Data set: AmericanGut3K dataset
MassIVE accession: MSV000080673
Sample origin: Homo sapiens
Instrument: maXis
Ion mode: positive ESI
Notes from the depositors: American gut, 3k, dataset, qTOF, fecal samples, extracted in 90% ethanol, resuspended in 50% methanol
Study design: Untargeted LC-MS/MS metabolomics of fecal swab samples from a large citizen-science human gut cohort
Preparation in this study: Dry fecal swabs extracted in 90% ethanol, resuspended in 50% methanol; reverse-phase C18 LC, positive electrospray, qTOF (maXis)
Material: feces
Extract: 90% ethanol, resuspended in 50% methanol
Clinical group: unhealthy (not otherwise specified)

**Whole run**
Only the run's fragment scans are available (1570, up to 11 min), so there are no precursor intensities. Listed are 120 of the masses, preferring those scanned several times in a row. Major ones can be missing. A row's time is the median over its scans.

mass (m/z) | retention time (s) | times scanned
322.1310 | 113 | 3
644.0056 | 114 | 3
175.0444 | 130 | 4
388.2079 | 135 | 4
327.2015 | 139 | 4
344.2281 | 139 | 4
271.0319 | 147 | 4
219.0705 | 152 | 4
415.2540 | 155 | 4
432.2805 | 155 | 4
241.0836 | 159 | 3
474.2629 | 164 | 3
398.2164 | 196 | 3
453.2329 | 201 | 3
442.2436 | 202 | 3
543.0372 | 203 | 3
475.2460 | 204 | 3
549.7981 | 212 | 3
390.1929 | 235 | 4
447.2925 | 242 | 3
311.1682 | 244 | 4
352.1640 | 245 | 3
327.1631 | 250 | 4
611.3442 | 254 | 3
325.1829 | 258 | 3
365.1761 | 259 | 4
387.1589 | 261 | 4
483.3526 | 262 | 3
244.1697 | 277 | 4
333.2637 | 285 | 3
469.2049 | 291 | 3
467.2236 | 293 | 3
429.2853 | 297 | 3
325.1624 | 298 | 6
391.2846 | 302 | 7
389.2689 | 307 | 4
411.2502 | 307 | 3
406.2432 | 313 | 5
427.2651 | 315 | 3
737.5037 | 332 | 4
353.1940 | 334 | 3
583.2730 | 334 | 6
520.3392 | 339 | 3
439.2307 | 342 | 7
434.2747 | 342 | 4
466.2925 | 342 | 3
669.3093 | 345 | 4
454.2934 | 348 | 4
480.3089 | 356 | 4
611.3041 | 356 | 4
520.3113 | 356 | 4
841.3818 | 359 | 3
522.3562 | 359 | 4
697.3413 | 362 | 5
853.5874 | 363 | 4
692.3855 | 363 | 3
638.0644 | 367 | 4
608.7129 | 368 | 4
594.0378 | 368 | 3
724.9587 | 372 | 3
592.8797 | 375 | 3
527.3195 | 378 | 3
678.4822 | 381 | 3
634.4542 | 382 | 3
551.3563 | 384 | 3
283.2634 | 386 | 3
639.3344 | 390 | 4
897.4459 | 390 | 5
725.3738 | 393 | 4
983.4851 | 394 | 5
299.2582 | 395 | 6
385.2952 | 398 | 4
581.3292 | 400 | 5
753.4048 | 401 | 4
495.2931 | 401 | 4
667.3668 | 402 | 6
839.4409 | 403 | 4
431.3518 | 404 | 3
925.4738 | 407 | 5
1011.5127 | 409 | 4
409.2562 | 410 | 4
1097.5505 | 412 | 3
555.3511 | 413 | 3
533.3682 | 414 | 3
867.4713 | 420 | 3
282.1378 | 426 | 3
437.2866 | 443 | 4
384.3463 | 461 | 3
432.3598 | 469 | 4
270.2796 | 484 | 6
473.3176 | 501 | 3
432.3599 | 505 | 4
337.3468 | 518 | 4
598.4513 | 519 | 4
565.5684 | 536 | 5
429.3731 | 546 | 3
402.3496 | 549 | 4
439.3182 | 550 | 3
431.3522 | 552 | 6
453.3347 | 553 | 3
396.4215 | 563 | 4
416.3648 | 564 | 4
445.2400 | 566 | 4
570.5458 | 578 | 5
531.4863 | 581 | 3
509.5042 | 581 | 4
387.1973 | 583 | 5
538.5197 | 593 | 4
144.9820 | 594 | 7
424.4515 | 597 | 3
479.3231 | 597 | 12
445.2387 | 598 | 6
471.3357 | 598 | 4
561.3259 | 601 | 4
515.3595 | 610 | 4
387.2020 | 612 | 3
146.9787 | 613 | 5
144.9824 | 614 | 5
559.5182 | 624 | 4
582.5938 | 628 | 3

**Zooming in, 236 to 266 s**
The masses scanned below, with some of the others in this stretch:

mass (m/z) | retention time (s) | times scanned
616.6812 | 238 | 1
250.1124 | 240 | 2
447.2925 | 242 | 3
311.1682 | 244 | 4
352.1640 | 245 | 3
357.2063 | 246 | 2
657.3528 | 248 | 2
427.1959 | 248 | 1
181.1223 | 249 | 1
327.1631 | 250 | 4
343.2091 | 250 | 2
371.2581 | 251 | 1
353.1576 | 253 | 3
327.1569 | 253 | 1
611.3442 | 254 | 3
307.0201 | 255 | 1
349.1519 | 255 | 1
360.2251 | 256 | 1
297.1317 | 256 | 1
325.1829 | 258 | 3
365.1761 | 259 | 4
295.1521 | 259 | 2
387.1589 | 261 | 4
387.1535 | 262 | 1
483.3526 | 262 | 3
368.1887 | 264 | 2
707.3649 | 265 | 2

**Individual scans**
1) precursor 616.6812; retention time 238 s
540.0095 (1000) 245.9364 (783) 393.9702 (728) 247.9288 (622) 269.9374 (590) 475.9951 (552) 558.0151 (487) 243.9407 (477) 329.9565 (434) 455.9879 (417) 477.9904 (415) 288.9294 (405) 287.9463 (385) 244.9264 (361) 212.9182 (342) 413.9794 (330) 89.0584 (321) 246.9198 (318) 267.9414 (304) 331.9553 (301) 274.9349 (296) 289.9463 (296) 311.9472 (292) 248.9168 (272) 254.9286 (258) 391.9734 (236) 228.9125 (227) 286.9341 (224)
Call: Likely inorganic or metal-containing ion. Estimated probability 0.65.

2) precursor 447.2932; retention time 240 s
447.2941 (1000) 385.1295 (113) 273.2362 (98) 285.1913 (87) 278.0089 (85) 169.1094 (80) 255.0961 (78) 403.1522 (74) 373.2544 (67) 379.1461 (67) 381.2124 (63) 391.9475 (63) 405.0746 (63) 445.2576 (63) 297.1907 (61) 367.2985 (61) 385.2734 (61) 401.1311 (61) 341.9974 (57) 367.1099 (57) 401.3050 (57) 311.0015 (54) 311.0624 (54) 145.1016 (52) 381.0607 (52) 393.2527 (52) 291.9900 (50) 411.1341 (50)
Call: Ion formula probably C21H44NaO8+. Another ion of the same compound would help confirm this.

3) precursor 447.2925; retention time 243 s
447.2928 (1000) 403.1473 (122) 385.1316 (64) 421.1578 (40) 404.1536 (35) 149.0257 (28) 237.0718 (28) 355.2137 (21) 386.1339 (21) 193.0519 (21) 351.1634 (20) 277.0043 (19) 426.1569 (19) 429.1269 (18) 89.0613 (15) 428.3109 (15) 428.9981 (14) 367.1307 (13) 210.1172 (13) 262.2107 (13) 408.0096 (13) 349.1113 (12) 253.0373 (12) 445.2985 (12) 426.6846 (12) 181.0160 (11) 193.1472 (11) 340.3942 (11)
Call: Ion formula probably C21H44NaO8+. Another ion of the same compound would help confirm this.

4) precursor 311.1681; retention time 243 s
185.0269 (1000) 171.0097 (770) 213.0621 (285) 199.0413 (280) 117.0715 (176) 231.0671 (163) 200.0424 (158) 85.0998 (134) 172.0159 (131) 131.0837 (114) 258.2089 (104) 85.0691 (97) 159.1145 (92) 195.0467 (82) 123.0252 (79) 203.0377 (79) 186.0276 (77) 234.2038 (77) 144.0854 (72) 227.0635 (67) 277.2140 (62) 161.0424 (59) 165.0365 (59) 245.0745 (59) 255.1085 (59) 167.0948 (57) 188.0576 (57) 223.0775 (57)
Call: Ion formula probably C17H27O3S+. This scan alone may not settle the call.

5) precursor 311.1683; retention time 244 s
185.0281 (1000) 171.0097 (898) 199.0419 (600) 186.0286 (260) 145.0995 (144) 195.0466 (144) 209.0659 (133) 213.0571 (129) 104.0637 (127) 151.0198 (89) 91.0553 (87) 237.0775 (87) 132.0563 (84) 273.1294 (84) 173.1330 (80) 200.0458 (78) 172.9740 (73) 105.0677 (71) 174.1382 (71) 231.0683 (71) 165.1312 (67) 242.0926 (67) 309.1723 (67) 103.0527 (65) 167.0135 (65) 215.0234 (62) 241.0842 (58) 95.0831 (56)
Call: Ion formula probably C17H27O3S+. This scan alone may not settle the call.

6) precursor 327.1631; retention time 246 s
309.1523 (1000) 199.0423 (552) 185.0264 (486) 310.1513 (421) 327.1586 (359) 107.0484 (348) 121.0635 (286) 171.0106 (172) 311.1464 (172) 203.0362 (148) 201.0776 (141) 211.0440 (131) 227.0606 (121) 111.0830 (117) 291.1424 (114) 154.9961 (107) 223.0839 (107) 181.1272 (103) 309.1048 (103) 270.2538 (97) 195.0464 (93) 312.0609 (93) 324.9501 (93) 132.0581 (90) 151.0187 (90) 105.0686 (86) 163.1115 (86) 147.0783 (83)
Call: Ion formula probably C18H20FN4O+. This scan alone may not settle the call.

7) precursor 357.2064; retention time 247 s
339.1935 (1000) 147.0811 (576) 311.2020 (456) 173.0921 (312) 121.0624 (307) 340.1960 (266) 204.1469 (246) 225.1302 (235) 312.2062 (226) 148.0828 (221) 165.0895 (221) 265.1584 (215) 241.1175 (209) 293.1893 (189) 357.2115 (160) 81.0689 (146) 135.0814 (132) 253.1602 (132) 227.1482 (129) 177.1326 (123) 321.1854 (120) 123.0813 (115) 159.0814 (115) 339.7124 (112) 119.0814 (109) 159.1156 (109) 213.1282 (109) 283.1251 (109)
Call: Composition C22H29O4+; not identified further.

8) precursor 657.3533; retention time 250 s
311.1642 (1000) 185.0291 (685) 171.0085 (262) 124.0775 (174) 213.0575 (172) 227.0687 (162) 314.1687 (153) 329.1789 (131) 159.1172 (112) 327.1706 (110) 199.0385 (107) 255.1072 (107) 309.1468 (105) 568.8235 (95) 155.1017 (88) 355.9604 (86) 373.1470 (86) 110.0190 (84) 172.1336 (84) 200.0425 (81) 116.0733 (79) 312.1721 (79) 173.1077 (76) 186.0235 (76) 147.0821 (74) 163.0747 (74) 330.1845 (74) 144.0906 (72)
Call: No confident formula. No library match.

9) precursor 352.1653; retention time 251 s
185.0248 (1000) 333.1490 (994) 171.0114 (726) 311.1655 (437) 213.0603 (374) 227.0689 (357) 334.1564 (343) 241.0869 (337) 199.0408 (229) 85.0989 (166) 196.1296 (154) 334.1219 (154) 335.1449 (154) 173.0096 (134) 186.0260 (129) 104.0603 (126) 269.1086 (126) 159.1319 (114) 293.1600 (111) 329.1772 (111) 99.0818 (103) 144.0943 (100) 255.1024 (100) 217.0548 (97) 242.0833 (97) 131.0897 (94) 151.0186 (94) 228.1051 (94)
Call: No confident formula. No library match.

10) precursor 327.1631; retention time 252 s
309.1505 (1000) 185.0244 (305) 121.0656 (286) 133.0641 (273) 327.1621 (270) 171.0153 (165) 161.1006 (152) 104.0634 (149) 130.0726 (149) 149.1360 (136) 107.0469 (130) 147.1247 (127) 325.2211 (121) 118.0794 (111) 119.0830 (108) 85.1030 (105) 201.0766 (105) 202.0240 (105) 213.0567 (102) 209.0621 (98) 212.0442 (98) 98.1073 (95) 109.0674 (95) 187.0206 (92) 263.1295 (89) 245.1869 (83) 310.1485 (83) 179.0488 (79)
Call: Ion formula probably C18H20FN4O+. This scan alone may not settle the call. Estimated probability 0.59.
Peak formulas, by exact mass:
327.1621 precursor
309.1505 C18H18FN4+
213.0567 C11H6FN4+
201.0766 C10H9N4O+
179.0488 C13H7O+
133.0641 C9H9O+
107.0469 C5H5N3+•

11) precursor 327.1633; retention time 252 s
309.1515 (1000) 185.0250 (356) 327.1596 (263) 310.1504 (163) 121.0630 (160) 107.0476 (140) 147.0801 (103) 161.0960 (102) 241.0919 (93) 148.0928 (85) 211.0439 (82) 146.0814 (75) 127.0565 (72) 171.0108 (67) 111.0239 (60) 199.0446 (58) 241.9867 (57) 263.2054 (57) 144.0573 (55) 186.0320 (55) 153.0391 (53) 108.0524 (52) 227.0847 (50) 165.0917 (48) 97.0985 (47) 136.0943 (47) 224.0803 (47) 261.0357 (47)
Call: Neutral losses: H2O to 309.1515. Low-mass fragments fit 146.0814 C6H12NO3+. No confident formula. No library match.

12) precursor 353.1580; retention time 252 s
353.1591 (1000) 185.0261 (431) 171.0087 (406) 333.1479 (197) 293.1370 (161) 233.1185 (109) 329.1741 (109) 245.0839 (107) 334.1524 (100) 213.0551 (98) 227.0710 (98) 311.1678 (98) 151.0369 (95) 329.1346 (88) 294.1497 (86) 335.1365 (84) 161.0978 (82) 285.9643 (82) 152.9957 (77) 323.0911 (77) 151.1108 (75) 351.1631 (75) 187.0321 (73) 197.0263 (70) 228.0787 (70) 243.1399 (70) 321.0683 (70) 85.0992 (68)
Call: Neutral losses: C2H4O2 to 293.1370. No confident formula. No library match.

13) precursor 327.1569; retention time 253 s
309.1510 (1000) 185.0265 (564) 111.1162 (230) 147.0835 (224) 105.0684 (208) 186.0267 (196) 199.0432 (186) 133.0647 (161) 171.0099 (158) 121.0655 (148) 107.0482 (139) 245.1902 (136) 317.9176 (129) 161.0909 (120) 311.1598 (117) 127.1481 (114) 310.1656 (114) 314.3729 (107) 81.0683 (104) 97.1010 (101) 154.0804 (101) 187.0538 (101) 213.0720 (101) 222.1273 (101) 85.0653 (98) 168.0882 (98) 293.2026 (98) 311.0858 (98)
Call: Low-mass fragments fit 127.1481 C9H19+, 111.1162 C8H15+, 97.1010 C7H13+. No confident formula. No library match.

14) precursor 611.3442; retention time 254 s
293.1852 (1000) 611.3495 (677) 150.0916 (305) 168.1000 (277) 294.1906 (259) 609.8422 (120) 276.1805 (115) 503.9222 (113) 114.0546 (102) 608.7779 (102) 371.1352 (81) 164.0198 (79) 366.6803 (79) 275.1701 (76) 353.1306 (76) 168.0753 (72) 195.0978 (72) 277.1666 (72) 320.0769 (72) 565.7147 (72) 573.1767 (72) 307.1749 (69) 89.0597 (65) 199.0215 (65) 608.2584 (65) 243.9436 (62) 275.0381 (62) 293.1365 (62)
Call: Low-mass fragments fit 150.0916 C9H12NO+, 114.0546 C5H8NO2+, 89.0597 C4H9O2+. No confident formula. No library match.

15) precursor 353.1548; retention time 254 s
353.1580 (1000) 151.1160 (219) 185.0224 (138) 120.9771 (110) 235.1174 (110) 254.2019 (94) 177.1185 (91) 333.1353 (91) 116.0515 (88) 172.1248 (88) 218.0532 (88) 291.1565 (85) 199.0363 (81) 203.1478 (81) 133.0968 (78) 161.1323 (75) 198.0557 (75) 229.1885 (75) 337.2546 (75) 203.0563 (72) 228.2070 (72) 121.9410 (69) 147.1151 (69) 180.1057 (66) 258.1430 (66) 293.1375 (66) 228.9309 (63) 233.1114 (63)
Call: Low-mass fragments fit 161.1323 C12H17+, 133.0968 C5H13N2O2+. No confident formula. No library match.

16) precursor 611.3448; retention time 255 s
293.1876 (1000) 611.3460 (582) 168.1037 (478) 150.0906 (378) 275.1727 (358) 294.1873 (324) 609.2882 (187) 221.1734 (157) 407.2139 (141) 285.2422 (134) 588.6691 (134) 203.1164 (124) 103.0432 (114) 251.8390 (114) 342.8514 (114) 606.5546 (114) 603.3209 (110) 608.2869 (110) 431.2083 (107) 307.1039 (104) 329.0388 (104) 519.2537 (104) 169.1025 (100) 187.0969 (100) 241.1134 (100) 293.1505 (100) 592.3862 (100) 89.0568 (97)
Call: Ion formula probably C33H47N4O7+. This scan alone may not settle the call.

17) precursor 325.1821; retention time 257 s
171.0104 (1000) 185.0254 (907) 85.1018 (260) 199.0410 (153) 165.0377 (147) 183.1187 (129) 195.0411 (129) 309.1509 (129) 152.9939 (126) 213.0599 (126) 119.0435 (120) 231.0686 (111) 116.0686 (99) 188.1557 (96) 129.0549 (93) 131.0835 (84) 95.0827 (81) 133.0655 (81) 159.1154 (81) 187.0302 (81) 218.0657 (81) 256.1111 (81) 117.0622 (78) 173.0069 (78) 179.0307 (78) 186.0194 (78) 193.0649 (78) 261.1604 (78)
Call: Ion formula probably C18H29O3S+. This scan alone may not settle the call. Estimated probability 0.78.
Peak formulas, by exact mass:
309.1509 C17H25O3S+
199.0410 C9H11O3S+
185.0254 C8H9O3S+
171.0104 C7H7O3S+
133.0655 C9H9O+
129.0549 C6H9O3+
85.1018 C6H13+

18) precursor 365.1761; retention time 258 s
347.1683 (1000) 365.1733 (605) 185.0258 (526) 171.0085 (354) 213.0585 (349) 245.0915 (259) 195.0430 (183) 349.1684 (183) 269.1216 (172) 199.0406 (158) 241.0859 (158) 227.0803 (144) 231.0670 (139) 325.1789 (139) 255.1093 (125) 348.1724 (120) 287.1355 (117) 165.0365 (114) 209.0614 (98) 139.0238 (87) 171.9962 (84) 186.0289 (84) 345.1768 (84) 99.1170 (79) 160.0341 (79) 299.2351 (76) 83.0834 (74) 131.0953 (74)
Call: Low-mass fragments fit 99.1170 C7H15+. No confident formula. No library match.

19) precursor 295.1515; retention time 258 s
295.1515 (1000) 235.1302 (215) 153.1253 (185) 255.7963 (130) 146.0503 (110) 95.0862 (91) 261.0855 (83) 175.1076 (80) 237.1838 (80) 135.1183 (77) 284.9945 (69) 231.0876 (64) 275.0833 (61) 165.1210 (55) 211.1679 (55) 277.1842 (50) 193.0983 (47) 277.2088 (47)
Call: Ion formula probably C14H24NaO5+.

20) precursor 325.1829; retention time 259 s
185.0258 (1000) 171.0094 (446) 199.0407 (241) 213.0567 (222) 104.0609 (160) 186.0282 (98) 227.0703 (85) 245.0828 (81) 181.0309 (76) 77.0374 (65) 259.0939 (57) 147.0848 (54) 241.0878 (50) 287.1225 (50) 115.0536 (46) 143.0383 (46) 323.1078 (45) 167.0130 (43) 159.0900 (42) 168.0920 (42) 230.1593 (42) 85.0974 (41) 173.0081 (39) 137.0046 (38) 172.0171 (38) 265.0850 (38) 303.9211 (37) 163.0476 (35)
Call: Ion formula probably C18H29O3S+. Estimated probability 0.59. Class: Benzene and substituted derivatives.
Peak formulas, by exact mass:
213.0567 C10H13O3S+
185.0258 C8H9O3S+
181.0309 C9H9O2S+
115.0536 C9H7+
104.0609 C8H8+•

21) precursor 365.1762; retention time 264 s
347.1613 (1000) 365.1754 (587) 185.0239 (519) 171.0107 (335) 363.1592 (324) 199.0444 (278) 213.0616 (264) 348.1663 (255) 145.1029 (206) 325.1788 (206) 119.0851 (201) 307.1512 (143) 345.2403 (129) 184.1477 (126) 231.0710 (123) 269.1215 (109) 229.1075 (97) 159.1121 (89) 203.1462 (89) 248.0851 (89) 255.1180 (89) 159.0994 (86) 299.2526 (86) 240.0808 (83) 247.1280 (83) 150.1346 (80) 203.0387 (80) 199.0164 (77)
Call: Low-mass fragments fit 159.1121 C7H15N2O2+, 119.0851 C9H11+. No confident formula. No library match.

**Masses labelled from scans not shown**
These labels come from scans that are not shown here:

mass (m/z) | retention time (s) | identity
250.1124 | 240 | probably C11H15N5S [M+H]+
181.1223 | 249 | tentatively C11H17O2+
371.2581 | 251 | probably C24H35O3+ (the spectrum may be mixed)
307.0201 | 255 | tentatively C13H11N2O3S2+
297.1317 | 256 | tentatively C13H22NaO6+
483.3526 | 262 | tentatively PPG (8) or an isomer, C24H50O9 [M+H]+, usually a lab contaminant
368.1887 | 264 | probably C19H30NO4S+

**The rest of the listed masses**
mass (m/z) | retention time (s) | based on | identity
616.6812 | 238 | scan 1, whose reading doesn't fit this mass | unassigned
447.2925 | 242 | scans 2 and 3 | tentatively C21H44NaO8+
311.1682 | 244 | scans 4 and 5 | tentatively C17H27O3S+
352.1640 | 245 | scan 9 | unassigned
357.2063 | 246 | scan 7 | probably C22H29O4+
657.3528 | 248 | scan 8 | unassigned
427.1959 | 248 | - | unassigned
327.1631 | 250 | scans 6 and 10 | tentatively C18H20FN4O+
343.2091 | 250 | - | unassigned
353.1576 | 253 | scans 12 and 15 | unassigned
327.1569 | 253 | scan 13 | unassigned
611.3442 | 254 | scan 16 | tentatively C33H47N4O7+
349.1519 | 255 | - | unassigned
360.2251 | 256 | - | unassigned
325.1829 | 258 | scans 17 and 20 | tentatively C18H29O3S+
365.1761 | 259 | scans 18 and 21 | unassigned
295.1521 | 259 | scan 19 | tentatively C14H24NaO5+
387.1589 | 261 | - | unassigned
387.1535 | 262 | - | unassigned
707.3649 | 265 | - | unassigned